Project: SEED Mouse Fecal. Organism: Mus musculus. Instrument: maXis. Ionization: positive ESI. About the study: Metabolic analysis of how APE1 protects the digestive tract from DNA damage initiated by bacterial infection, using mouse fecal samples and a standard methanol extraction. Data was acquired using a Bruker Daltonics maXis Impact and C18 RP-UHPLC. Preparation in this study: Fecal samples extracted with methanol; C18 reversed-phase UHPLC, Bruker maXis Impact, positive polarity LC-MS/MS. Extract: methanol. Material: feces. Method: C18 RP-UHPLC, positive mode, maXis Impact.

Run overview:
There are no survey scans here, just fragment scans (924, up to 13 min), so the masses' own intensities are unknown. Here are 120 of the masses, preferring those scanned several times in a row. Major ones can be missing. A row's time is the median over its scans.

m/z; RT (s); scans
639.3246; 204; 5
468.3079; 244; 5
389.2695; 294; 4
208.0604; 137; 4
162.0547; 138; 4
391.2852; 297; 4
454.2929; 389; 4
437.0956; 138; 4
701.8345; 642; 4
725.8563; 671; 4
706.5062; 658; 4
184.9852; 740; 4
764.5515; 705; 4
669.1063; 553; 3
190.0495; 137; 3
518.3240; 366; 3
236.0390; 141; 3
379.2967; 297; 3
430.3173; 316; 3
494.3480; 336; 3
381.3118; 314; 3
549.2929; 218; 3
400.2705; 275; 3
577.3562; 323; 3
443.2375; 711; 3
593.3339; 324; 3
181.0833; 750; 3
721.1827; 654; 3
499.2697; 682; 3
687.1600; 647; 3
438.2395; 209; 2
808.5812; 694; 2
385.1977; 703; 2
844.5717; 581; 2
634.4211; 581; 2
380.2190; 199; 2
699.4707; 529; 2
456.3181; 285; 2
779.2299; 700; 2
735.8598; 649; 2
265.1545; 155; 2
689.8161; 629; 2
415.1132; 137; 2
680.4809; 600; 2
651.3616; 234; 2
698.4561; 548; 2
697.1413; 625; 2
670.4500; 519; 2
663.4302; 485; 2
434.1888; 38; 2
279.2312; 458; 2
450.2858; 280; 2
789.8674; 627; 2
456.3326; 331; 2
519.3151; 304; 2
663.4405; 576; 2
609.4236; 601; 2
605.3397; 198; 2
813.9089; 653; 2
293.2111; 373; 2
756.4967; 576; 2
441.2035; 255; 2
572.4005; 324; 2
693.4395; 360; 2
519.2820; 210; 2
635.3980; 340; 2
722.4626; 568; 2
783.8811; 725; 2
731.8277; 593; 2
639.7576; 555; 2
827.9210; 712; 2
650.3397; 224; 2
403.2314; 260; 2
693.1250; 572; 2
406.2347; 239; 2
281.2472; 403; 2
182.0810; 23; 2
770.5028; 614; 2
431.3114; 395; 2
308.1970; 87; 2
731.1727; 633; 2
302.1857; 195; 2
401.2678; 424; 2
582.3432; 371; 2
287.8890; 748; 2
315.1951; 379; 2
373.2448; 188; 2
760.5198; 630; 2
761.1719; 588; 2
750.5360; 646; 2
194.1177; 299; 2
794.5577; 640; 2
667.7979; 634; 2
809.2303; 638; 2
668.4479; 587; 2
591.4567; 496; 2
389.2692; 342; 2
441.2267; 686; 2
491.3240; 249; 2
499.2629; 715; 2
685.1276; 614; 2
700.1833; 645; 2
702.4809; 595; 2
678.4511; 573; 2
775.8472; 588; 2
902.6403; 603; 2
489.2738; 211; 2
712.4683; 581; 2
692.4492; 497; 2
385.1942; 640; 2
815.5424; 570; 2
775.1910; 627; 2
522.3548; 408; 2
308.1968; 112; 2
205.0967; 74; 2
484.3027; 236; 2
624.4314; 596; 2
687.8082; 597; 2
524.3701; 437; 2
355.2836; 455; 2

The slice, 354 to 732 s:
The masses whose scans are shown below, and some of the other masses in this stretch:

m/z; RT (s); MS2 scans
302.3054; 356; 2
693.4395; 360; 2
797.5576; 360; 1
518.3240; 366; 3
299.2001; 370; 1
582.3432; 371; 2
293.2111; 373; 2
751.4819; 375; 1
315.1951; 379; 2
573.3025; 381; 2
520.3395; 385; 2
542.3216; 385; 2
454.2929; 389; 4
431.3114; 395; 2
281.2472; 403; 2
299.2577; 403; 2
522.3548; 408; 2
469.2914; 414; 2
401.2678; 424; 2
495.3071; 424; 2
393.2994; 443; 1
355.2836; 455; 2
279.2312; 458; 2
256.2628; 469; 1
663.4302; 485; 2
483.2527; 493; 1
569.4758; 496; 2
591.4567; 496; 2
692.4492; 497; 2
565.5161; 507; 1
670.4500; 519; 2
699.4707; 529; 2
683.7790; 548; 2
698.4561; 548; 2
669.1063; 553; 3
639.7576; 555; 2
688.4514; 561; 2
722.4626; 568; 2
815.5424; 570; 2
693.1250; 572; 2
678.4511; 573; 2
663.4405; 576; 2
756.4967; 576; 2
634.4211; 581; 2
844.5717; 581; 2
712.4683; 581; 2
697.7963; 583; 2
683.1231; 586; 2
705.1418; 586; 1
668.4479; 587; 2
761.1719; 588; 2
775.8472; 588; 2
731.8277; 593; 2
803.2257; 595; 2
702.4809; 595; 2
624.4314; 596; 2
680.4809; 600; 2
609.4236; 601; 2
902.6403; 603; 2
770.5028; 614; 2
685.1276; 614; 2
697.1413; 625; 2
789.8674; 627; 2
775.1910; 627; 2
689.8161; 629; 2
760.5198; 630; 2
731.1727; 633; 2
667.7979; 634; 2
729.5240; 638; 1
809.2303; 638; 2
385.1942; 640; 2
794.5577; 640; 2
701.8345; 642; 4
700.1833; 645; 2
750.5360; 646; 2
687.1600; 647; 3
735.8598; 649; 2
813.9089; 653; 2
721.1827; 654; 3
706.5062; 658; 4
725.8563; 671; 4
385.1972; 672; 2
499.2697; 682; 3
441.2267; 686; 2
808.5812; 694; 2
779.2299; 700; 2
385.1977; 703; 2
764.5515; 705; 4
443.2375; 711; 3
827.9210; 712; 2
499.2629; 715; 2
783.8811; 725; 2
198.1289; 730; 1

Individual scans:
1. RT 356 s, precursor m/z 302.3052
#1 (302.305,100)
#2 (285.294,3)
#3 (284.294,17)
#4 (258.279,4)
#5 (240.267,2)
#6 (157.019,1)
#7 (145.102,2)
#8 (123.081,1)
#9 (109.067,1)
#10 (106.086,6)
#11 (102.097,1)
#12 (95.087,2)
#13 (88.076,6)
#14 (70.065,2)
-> The ion is C18H40NO2+.
Fragment ions: 240.267: C16H34N+ loss of C2H6O2 | 258.279: C16H36NO+ loss of C2H4O | 284.294: C18H38NO+ loss of H2O | 302.305: C18H40NO2+ (precursor)

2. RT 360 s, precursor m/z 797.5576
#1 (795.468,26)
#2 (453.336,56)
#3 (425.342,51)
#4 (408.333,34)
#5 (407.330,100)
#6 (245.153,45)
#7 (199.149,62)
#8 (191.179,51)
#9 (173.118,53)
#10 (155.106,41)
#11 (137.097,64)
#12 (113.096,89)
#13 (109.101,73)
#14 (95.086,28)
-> By mass alone: 137.097 C9H13O+, 109.101 C8H13+, 95.086 C7H11+.

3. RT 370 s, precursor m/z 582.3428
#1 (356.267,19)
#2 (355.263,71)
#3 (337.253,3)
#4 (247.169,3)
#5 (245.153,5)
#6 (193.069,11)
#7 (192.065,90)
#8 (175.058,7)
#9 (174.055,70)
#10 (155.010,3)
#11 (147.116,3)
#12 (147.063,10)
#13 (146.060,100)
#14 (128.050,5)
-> Ion C31H52NO7S+; neutral C31H51NO7S, RDBE 7; structure open.
Fragment ions: 128.050: C9H6N+ | 146.060: C9H8NO+ | 174.055: C10H8NO2+ | 192.065: C10H10NO3+ | 245.153: C16H21O2+ | 355.263: C24H35O2+

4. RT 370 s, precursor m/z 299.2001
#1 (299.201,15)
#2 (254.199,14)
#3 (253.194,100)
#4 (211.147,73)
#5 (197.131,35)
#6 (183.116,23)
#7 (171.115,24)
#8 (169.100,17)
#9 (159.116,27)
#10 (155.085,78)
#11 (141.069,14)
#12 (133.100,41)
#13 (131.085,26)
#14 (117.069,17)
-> Best ion formula, uncertain: C20H27O2+.
Fragment ions: 117.069: C9H9+ | 131.085: C10H11+ | 133.100: C10H13+ | 141.069: C11H9+ | 155.085: C12H11+ | 159.116: C12H15+ | 169.100: C13H13+ | 171.115: C13H15+ | 183.116: C14H15+ | 197.131: C15H17+ | 211.147: C16H19+ loss of C4H8O2 | 253.194: C19H25+ loss of CH2O2 | 299.201: C20H27O2+ (precursor)

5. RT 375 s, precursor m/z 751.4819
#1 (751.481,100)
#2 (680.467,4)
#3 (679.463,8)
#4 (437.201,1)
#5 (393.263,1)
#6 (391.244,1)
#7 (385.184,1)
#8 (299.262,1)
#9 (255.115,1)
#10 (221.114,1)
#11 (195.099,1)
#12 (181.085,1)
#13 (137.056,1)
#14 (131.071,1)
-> Best ion formula, uncertain: C36H72NaO14+. This ion alone may not settle the call.
Fragment ions: 131.071: C6H11O3+ | 195.099: C9H16NaO3+ | 437.201: C17H34NaO11+ | 751.481: C36H72NaO14+ (precursor)

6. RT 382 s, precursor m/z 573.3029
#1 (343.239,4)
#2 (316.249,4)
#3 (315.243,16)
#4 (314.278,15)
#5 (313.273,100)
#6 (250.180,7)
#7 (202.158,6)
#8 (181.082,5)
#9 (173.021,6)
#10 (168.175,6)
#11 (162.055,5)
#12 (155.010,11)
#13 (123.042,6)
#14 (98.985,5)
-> A weak lead: LPI 16:0, C25H49O12P, [M+H]+. This scan alone may not settle the call.
Fragment ions: 155.010: C3H8O5P+ | 173.021: C3H10O6P+ | 313.273: C19H37O3+ | 343.239: C19H36O3P+

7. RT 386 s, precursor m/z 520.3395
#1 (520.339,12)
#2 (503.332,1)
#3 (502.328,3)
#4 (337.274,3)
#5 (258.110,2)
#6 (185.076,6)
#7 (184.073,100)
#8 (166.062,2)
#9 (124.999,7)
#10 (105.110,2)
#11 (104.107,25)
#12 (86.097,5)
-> lysophosphatidylcholine; LPC 18:2; C26H50NO7P; [M+H]+.
Fragment ions: 86.097: C5H12N+ | 104.107: C5H14NO+ | 124.999: C2H6O4P+ | 184.073: C5H15NO4P+ | 520.339: C26H51NO7P+ (precursor)

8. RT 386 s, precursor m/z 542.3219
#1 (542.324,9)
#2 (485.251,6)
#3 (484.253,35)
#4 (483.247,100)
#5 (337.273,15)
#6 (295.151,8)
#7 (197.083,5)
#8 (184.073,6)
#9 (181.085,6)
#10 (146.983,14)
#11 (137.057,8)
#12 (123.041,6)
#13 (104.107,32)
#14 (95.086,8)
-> Elutes with scan 7, and the two masses fit one molecule, C26H50NO7P, as [M+H]+ there and [M+Na]+ here. So this ion is probably C26H50NNaO7P+.
Fragment ions: 95.086: C7H11+ | 104.107: C5H14NO+ | 137.057: C6H10NaO2+ | 181.085: C10H13O3+ | 337.273: C21H37O3+ | 483.247: C23H41NaO7P+ loss of C3H9N | 542.324: C26H50NNaO7P+ (precursor)

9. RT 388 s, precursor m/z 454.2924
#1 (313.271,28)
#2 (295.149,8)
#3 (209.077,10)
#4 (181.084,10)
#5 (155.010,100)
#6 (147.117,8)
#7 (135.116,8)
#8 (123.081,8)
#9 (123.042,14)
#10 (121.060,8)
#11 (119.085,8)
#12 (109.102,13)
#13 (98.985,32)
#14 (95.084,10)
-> The ion is C21H45NO7P+. Likely class: Glycerophospholipids.
Fragment ions: 95.084: C7H11+ | 98.985: H4O4P+ | 109.102: C8H13+ | 119.085: C9H11+ | 123.081: C8H11O+ | 135.116: C10H15+ | 147.117: C11H15+ | 155.010: C3H8O5P+ | 313.271: C19H37O3+

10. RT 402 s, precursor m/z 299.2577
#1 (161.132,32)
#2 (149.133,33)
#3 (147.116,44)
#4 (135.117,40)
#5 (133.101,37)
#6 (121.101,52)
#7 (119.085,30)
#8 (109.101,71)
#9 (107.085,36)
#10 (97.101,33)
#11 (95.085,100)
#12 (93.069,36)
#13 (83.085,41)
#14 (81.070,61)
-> A weak lead: FA 18:1;O, C18H34O3, [M+H]+.
Fragment ions: 81.070: C6H9+ | 83.085: C6H11+ | 93.069: C7H9+ | 95.085: C7H11+ | 97.101: C7H13+ | 107.085: C8H11+ | 109.101: C8H13+ | 119.085: C9H11+ | 121.101: C9H13+ | 133.101: C10H13+ | 135.117: C10H15+ | 147.116: C11H15+ | 149.133: C11H17+ | 161.132: C12H17+

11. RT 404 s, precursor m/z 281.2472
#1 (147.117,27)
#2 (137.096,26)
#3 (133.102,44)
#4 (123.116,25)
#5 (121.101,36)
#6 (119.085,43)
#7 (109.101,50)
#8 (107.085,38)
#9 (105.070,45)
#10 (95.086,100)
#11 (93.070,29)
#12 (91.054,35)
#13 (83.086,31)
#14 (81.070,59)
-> Elutes with scan 10, and the two masses fit one molecule, C18H34O3, as [M+H]+ there and [M+H-H2O]+ here. A weak lead: FA 18:1;O, C18H34O3, [M+H-H2O]+.
Fragment ions: 81.070: C6H9+ | 83.086: C6H11+ | 91.054: C7H7+ | 93.070: C7H9+ | 95.086: C7H11+ | 105.070: C8H9+ | 107.085: C8H11+ | 109.101: C8H13+ | 119.085: C9H11+ | 121.101: C9H13+ | 123.116: C9H15+ | 133.102: C10H13+ | 137.096: C9H13O+ | 147.117: C11H15+

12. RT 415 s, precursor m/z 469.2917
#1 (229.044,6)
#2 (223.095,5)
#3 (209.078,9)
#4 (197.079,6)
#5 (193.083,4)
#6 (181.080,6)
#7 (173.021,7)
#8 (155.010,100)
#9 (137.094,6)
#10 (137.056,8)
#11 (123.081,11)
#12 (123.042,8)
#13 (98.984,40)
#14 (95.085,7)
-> Likely the lipid LPG O-16:1 (C22H45O8P, [M+H]+).
Fragment ions: 95.085: C7H11+ | 98.984: H4O4P+ | 123.081: C8H11O+ | 155.010: C3H8O5P+ | 173.021: C3H10O6P+ | 223.095: C12H15O4+

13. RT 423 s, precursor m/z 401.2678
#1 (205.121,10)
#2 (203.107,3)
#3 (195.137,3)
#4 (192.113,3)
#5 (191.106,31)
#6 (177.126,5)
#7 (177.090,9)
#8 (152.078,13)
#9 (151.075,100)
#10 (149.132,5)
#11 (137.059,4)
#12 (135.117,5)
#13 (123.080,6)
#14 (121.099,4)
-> Tentatively 11'-carboxy-gamma-tocotrienol, CC(=CCCC1(C)CCc2cc(O)c(C)c(C)c2O1)CCC=C(C)CCC(=O)O (C25H36O4, [M+H]+).
Fragment ions: 123.080: C8H11O+ | 135.117: C10H15+ | 149.132: C11H17+ | 151.075: C9H11O2+ | 177.090: C11H13O2+ | 177.126: C12H17O+ | 191.106: C12H15O2+ | 205.121: C13H17O2+
Structure candidates for C25H36O4 [M+H]+, most likely first: 11'-carboxy-gamma-tocotrienol, CC(=CCCC1(C)CCc2cc(O)c(C)c(C)c2O1)CCC=C(C)CCC(=O)O, p=57% | not listed, p=43%

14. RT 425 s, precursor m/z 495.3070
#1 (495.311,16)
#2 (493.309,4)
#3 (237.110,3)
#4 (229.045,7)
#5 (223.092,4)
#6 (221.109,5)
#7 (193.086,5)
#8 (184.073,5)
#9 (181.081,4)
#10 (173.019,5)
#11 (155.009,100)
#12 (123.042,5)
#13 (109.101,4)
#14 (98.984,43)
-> A weak lead: LPG O-18:2, C24H47O8P, [M+H]+.
Fragment ions: 98.984: H4O4P+ | 155.009: C3H8O5P+ | 193.086: C11H13O3+

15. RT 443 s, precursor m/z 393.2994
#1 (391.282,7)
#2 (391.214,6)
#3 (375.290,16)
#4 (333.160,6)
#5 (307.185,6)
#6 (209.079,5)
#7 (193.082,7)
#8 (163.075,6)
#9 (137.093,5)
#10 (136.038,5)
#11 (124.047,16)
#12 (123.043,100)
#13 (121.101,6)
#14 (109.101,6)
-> Ion C24H41O4+, likely [M+H]+ of C24H40O4; structure open.
Fragment ions: 109.101: C8H13+ | 121.101: C9H13+ | 163.075: C10H11O2+ | 209.079: C11H13O4+ | 375.290: C24H39O3+ loss of H2O

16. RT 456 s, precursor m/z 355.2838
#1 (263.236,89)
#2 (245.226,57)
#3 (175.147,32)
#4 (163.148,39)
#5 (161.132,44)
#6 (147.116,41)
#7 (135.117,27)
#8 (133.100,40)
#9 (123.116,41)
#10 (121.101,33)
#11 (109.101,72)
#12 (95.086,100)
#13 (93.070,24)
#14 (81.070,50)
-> Ion C21H39O4+, likely [M+H]+ of C21H38O4; structure open.
Fragment ions: 81.070: C6H9+ | 93.070: C7H9+ | 95.086: C7H11+ | 109.101: C8H13+ | 121.101: C9H13+ | 123.116: C9H15+ | 133.100: C10H13+ | 135.117: C10H15+ | 147.116: C11H15+ | 161.132: C12H17+ | 163.148: C12H19+ | 175.147: C13H19+ | 245.226: C18H29+ | 263.236: C18H31O+ loss of C3H8O3

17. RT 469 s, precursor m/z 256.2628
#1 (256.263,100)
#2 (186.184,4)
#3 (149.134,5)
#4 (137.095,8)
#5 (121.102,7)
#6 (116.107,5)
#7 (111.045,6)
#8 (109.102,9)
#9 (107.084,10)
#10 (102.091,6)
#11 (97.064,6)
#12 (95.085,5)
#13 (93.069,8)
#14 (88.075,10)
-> Ion C16H34NO+, likely [M+H]+ of C16H33NO; structure open. Likely class: Fatty Acyls.
Fragment ions: 88.075: C4H10NO+ | 93.069: C7H9+ | 95.085: C7H11+ | 97.064: C6H9O+ | 102.091: C5H12NO+ | 109.102: C8H13+ | 116.107: C6H14NO+ | 186.184: C11H24NO+ loss of C5H10 | 256.263: C16H34NO+ (precursor)
Structure candidates for C16H33NO [M+H]+, most likely first: Palmitamide, CCCCCCCCCCCCCCCC(N)=O, p=24% | not listed, p=76%

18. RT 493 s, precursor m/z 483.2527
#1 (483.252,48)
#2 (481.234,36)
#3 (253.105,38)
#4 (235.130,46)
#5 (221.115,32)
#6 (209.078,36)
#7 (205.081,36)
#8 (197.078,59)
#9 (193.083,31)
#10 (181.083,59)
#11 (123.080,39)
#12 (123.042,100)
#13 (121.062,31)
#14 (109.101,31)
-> By mass alone: 109.101 C8H13+.

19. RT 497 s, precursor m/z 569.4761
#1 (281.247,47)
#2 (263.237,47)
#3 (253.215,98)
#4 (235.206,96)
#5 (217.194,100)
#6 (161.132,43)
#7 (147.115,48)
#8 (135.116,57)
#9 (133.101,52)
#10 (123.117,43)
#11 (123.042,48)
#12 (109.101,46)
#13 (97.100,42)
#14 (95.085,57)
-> Best ion formula, uncertain: C34H65O6+. This ion alone may not settle the call.
Fragment ions: 95.085: C7H11+ | 97.100: C7H13+ | 109.101: C8H13+ | 123.117: C9H15+ | 133.101: C10H13+ | 135.116: C10H15+ | 161.132: C12H17+ | 217.194: C16H25+ | 235.206: C16H27O+ | 253.215: C16H29O2+ | 263.237: C18H31O+ | 281.247: C18H33O2+

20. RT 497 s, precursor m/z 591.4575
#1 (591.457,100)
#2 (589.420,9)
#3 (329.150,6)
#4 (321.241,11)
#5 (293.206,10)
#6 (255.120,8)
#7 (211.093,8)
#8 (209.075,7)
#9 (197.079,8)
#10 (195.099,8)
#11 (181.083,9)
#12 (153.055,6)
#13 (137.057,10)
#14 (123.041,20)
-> Best ion formula, uncertain: C34H64NaO6+. This scan alone may not settle the call.
Fragment ions: 137.057: C6H10NaO2+ | 153.055: C8H9O3+ | 181.083: C8H14NaO3+ | 195.099: C9H16NaO3+ | 211.093: C9H16NaO4+ | 255.120: C11H20NaO5+ | 591.457: C34H64NaO6+ (precursor)
Structure candidates for C34H64O6 [M+Na]+, most likely first: 4,7-di(nonanoyloxy)heptyl nonanoate, CCCCCCCCC(=O)OCCCC(CCCOC(=O)CCCCCCCC)OC(=O)CCCCCCCC, p=10% | not listed, p=90%

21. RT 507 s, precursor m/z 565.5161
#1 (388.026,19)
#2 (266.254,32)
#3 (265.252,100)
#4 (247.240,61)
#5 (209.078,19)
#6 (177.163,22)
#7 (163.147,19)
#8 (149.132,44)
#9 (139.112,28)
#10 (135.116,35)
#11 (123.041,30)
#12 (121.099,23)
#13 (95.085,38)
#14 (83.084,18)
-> The ion is C36H69O4+. Likely class: Fatty Acyls.
Fragment ions: 95.085: C7H11+ | 135.116: C10H15+ | 139.112: C9H15O+ | 149.132: C11H17+ | 163.147: C12H19+ | 177.163: C13H21+ | 247.240: C18H31+ | 265.252: C18H33O+

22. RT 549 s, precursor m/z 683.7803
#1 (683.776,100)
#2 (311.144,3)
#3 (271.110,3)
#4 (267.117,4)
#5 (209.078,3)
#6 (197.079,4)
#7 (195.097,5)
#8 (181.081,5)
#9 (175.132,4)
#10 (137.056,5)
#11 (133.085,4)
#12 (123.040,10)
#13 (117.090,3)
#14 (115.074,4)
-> Unknown.

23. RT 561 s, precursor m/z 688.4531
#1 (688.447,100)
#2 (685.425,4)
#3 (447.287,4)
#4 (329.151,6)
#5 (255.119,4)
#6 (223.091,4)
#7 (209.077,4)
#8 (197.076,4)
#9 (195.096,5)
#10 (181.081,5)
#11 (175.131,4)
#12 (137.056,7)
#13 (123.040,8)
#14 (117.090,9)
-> No annotation.

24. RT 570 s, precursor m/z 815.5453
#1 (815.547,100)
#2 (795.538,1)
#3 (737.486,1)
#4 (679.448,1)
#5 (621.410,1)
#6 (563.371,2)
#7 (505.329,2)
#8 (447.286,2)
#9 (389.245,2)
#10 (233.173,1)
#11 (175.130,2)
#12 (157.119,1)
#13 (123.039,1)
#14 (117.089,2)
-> Neutral losses: HF to 795.538.

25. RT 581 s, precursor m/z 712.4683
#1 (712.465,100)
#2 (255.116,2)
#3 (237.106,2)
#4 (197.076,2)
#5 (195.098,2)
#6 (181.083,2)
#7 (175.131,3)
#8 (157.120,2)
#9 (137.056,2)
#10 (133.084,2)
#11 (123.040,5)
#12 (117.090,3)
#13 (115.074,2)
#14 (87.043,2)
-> By mass alone: 87.043 C4H7O2+.

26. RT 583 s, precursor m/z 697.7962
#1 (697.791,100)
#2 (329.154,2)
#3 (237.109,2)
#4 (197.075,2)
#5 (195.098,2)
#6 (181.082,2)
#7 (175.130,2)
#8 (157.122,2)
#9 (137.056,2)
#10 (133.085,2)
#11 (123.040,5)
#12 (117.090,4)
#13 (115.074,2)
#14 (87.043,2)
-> By mass alone: 87.043 C4H7O2+.

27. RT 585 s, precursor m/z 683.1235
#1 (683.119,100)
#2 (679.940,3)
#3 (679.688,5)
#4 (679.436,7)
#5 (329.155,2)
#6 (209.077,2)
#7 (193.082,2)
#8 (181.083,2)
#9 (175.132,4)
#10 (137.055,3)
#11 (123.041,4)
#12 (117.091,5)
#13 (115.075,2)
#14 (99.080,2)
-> No annotation.

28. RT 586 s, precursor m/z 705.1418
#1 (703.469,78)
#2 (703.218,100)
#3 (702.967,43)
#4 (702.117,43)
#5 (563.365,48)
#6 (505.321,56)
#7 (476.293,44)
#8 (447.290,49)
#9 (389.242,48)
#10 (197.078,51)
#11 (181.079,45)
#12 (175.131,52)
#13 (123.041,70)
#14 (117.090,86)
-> No annotation.

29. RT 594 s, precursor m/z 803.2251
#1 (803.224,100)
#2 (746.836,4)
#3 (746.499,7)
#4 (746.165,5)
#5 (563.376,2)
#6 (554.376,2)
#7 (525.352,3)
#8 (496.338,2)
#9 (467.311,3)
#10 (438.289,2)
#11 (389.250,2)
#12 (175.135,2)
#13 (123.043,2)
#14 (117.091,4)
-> Unassigned.

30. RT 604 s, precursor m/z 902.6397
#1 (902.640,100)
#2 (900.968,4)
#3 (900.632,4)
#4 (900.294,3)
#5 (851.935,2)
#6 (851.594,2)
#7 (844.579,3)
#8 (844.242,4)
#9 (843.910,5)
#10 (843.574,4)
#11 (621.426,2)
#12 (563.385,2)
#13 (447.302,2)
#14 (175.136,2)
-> Unknown.

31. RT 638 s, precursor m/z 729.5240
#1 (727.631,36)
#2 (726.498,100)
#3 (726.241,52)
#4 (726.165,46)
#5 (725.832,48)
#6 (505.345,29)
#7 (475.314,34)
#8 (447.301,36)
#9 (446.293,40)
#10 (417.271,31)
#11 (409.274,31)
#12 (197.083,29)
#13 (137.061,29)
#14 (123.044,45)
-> By mass alone: 137.061 C8H9O2+.

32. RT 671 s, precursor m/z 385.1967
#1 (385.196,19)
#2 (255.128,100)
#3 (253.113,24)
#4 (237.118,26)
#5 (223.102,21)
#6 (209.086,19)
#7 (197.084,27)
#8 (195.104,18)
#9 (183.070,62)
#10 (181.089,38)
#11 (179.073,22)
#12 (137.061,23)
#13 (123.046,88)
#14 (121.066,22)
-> Unknown.

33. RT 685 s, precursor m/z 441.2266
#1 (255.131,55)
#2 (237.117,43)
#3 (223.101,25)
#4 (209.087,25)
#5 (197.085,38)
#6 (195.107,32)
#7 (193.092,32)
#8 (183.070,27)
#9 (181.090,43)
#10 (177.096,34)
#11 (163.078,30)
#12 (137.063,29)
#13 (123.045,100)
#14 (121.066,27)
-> Best formula C20H30F2N6OS as [M+H]+; not identified further.
Fragment ions: 163.078: C5H9F2N4+ | 181.090: C5H11F2N4O+ | 193.092: C6H14FN4S+ | 195.107: C6H16FN4S+

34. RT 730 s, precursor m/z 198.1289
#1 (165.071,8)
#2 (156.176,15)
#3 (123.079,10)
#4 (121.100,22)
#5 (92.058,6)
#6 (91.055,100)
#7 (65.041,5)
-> The ion is C14H16N+. Likely class: Benzene and substituted derivatives.
Fragment ions: 91.055: C7H7+ | 121.100: C9H13+ loss of C5H3N

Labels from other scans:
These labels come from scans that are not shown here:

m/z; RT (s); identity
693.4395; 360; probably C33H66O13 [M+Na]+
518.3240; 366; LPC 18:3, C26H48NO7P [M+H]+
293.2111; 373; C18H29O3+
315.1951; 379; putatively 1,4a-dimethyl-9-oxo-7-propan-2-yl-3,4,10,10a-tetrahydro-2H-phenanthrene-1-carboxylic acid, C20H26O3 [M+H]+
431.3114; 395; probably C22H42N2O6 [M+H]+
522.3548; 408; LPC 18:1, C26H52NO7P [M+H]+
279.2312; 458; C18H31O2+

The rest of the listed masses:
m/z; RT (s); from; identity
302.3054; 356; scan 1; C18H40NO2+
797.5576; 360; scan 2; not assigned
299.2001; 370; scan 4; tentatively C20H27O2+
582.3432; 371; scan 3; C31H52NO7S+
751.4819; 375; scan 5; tentatively C36H72NaO14+
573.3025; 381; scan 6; tentatively LPI 16:0, C25H49O12P [M+H]+
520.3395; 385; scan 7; LPC 18:2, C26H50NO7P [M+H]+
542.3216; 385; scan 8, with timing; probably [M+Na]+ of the molecule that gives 520.3395 (LPC 18:2)
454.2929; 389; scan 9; C21H45NO7P+
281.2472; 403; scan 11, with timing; probably [M+H-H2O]+ of the molecule that gives 299.2577 (tentatively FA 18:1;O)
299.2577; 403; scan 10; tentatively FA 18:1;O, C18H34O3 [M+H]+
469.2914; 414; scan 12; likely LPG O-16:1, C22H45O8P [M+H]+
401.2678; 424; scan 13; tentatively 11'-carboxy-gamma-tocotrienol, C25H36O4 [M+H]+
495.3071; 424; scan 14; tentatively LPG O-18:2, C24H47O8P [M+H]+
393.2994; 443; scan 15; probably C24H40O4 [M+H]+
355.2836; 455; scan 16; probably C21H38O4 [M+H]+
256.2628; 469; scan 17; probably C16H33NO [M+H]+
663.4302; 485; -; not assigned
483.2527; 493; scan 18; not assigned
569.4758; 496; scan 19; tentatively C34H65O6+
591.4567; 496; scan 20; tentatively C34H64NaO6+
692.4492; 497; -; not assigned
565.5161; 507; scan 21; C36H69O4+
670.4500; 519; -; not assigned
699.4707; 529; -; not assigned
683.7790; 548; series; likely a PEG-type polymer or detergent, one of a series 44.026 Da apart in neutral mass
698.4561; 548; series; likely a PEG-type polymer or detergent, one of a series 44.026 Da apart in neutral mass
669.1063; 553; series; likely a PEG-type polymer or detergent, one of a series 44.026 Da apart in neutral mass
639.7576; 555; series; likely a PEG-type polymer or detergent, one of a series 44.026 Da apart in neutral mass
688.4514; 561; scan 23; not assigned
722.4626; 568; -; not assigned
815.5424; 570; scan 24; not assigned
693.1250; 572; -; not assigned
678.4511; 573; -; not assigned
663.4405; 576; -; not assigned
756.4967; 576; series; likely a PEG-type polymer or detergent, one of a series 44.026 Da apart in neutral mass
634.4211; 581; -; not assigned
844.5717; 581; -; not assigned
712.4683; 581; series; likely a PEG-type polymer or detergent, one of a series 44.026 Da apart in neutral mass
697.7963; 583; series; likely a PEG-type polymer or detergent, one of a series 44.026 Da apart in neutral mass
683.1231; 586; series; likely a PEG-type polymer or detergent, one of a series 44.026 Da apart in neutral mass
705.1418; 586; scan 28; not assigned
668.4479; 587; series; likely a PEG-type polymer or detergent, one of a series 44.026 Da apart in neutral mass
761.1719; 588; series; likely a PEG-type polymer or detergent, one of a series 44.026 Da apart in neutral mass
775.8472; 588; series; likely a PEG-type polymer or detergent, one of a series 44.026 Da apart in neutral mass
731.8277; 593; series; likely a PEG-type polymer or detergent, one of a series 44.026 Da apart in neutral mass
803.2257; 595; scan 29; not assigned
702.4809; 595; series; likely a PEG-type polymer or detergent, one of a series 44.026 Da apart in neutral mass
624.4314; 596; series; likely a PEG-type polymer or detergent, one of a series 44.026 Da apart in neutral mass
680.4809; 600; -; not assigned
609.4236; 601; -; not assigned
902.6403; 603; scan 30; not assigned
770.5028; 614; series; likely a PEG-type polymer or detergent, one of a series 44.026 Da apart in neutral mass
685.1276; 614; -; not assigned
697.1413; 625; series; likely a PEG-type polymer or detergent, one of a series 44.026 Da apart in neutral mass
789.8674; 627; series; likely a PEG-type polymer or detergent, one of a series 44.026 Da apart in neutral mass
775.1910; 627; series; likely a PEG-type polymer or detergent, one of a series 44.026 Da apart in neutral mass
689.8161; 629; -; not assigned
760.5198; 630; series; likely a PEG-type polymer or detergent, one of a series 44.026 Da apart in neutral mass
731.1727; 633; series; likely a PEG-type polymer or detergent, one of a series 44.026 Da apart in neutral mass
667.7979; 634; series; likely a PEG-type polymer or detergent, one of a series 44.026 Da apart in neutral mass
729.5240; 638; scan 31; not assigned
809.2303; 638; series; likely a PEG-type polymer or detergent, one of a series 44.026 Da apart in neutral mass
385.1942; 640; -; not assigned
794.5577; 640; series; likely a PEG-type polymer or detergent, one of a series 44.026 Da apart in neutral mass
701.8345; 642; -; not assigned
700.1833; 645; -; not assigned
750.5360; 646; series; likely a PEG-type polymer or detergent, one of a series 44.026 Da apart in neutral mass
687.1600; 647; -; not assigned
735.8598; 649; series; likely a PEG-type polymer or detergent, one of a series 44.026 Da apart in neutral mass
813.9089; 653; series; likely a PEG-type polymer or detergent, one of a series 44.026 Da apart in neutral mass
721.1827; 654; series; likely a PEG-type polymer or detergent, one of a series 44.026 Da apart in neutral mass
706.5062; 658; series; likely a PEG-type polymer or detergent, one of a series 44.026 Da apart in neutral mass
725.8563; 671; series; likely a PEG-type polymer or detergent, one of a series 44.026 Da apart in neutral mass
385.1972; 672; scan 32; not assigned
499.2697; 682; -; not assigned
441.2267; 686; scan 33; probably C20H30F2N6OS [M+H]+
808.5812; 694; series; likely a PEG-type polymer or detergent, one of a series 44.026 Da apart in neutral mass
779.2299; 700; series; likely a PEG-type polymer or detergent, one of a series 44.026 Da apart in neutral mass
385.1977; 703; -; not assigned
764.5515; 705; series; likely a PEG-type polymer or detergent, one of a series 44.026 Da apart in neutral mass
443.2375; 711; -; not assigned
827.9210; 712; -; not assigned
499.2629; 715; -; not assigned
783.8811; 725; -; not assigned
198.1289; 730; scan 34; C14H16N+

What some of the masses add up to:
- At 385 s, 2 masses probably come from one molecule, LPC 18:2 (C26H50NO7P): 520.3395 [M+H]+ and 542.3216 [M+Na]+.
- At 403 s, 2 masses probably come from one molecule, tentatively FA 18:1;O (C18H34O3): 299.2577 [M+H]+ and 281.2472 [M+H-H2O]+.